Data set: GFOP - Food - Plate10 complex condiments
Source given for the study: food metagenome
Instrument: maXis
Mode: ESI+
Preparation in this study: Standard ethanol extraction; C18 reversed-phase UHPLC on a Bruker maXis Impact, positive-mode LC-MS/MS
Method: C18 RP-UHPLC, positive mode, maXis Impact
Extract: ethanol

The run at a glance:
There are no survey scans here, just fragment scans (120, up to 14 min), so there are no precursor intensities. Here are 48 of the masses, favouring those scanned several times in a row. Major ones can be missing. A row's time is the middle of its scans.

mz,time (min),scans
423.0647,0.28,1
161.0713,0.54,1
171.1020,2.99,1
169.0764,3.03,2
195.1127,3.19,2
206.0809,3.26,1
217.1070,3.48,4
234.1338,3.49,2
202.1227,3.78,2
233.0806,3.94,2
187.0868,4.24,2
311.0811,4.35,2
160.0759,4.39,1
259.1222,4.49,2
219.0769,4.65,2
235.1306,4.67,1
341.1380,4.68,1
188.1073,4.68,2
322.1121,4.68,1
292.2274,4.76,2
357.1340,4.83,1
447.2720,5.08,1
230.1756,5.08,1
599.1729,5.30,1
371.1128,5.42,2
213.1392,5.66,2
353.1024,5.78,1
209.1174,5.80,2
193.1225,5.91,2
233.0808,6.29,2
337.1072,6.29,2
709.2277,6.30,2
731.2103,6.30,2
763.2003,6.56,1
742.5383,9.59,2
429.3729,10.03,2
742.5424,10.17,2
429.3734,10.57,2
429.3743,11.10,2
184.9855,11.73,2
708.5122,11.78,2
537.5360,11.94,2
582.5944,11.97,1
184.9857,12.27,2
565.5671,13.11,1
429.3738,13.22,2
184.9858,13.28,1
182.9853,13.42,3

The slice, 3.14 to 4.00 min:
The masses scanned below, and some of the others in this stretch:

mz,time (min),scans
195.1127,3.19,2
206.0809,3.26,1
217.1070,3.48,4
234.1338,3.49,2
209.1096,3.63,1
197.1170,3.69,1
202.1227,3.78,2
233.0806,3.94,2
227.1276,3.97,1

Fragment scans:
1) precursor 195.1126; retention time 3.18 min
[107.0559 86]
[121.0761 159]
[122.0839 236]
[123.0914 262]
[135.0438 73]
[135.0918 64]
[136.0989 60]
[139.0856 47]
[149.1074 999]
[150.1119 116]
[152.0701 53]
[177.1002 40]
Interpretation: Likely formula C10H14N2O2 ([M+H]+, ion C10H15N2O2+). Class: Diazines.
Ranked candidates for C10H14N2O2 [M+H]+:
- 4-(5,6-dimethylpyrazin-2-yl)butanoic acid, Cc1ncc(CCCC(=O)O)nc1C, p=0.10
- Cc1cnc(C)c(CCCC(=O)O)n1 (in silico), p=0.07
- Cc1cnc(CCCC(=O)O)c(C)n1 (in silico), p=0.04
- something else, p=0.79
Fragment ions:
- m/z 121.0761 C7H9N2+ (C3H6O2 lost)
- m/z 122.0839 C7H10N2+•
- m/z 123.0914 C7H11N2+ (C3H4O2 lost)
- m/z 135.0438 C8H7O2+ (C2H8N2 lost)
- m/z 135.0918 C8H11N2+ (C2H4O2 lost)
- m/z 139.0856 C7H11N2O+ (C3H4O lost)
- m/z 149.1074 C9H13N2+ (CH2O2 lost)
- m/z 152.0701 C8H10NO2+ (C2H5N lost)

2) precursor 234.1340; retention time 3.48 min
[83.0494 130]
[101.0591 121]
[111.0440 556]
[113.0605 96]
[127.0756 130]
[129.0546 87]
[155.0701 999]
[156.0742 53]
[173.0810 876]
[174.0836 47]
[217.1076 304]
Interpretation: The ion is C10H20NO5+.
Fragment ions:
- m/z 83.0494 C5H7O+
- m/z 101.0591 C5H9O2+
- m/z 111.0440 C6H7O2+
- m/z 113.0605 C6H9O2+
- m/z 127.0756 C7H11O2+
- m/z 129.0546 C6H9O3+
- m/z 155.0701 C8H11O3+
- m/z 173.0810 C8H13O4+ (C2H7NO lost)
- m/z 217.1076 C10H17O5+ (NH3 lost)

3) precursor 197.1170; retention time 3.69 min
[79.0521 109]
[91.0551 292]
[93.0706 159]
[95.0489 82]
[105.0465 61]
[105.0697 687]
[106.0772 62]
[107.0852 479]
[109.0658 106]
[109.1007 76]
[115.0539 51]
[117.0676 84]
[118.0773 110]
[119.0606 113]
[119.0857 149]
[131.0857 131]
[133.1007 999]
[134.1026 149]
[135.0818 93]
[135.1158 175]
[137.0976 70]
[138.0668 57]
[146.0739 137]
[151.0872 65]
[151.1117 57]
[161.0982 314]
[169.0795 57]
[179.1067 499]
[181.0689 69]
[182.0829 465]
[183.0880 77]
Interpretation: Tentative: Loliolide (C11H16O3, [M+H]+), CC1(C)CC(O)CC2(C)OC(=O)C=C12, or a close isomer. Compound class: Organoheterocyclic compounds / Benzofurans.
Fragment ions:
- m/z 91.0551 C7H7+
- m/z 93.0706 C7H9+
- m/z 95.0489 C6H7O+
- m/z 105.0697 C8H9+ (C3H8O3 lost)
- m/z 107.0852 C8H11+ (C3H6O3 lost)
- m/z 109.1007 C8H13+ (C3H4O3 lost)
- m/z 115.0539 C9H7+
- m/z 118.0773 C9H10+•
- m/z 119.0857 C9H11+ (C2H6O3 lost)
- m/z 131.0857 C10H11+
- m/z 133.1007 C10H13+ (CH2O2 + H2O lost)
- m/z 135.1158 C10H15+ (CH2O3 lost)
- m/z 151.1117 C10H15O+ (CH2O2 lost)
- m/z 179.1067 C11H15O2+ (H2O lost)

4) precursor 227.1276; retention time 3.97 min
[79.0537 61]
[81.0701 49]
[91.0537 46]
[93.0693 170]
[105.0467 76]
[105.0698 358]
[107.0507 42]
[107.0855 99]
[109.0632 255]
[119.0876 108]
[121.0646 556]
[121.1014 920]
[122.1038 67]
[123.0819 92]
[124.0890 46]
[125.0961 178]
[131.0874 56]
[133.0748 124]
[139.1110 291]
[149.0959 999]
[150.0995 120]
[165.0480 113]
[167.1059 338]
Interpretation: Likely formula C12H18O4 ([M+H]+, ion C12H19O4+).
Fragment ions:
- m/z 79.0537 C6H7+
- m/z 81.0701 C6H9+
- m/z 91.0537 C7H7+
- m/z 93.0693 C7H9+
- m/z 105.0698 C8H9+
- m/z 107.0855 C8H11+
- m/z 121.0646 C8H9O+
- m/z 121.1014 C9H13+
- m/z 125.0961 C8H13O+
- m/z 139.1110 C9H15O+ (C3H4O3 lost)
- m/z 149.0959 C10H13O+ (C2H6O3 lost)
- m/z 167.1059 C10H15O2+ (C2H4O2 lost)

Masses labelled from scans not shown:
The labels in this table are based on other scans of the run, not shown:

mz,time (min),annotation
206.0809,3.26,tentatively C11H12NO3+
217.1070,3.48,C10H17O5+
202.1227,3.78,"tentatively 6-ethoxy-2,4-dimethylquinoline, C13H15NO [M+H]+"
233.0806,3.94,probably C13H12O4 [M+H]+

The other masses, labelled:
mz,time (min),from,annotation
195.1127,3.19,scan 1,probably C10H14N2O2 [M+H]+
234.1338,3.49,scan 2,C10H20NO5+
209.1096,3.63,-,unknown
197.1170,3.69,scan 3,"tentatively Loliolide or an isomer, C11H16O3 [M+H]+"
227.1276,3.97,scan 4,probably C12H18O4 [M+H]+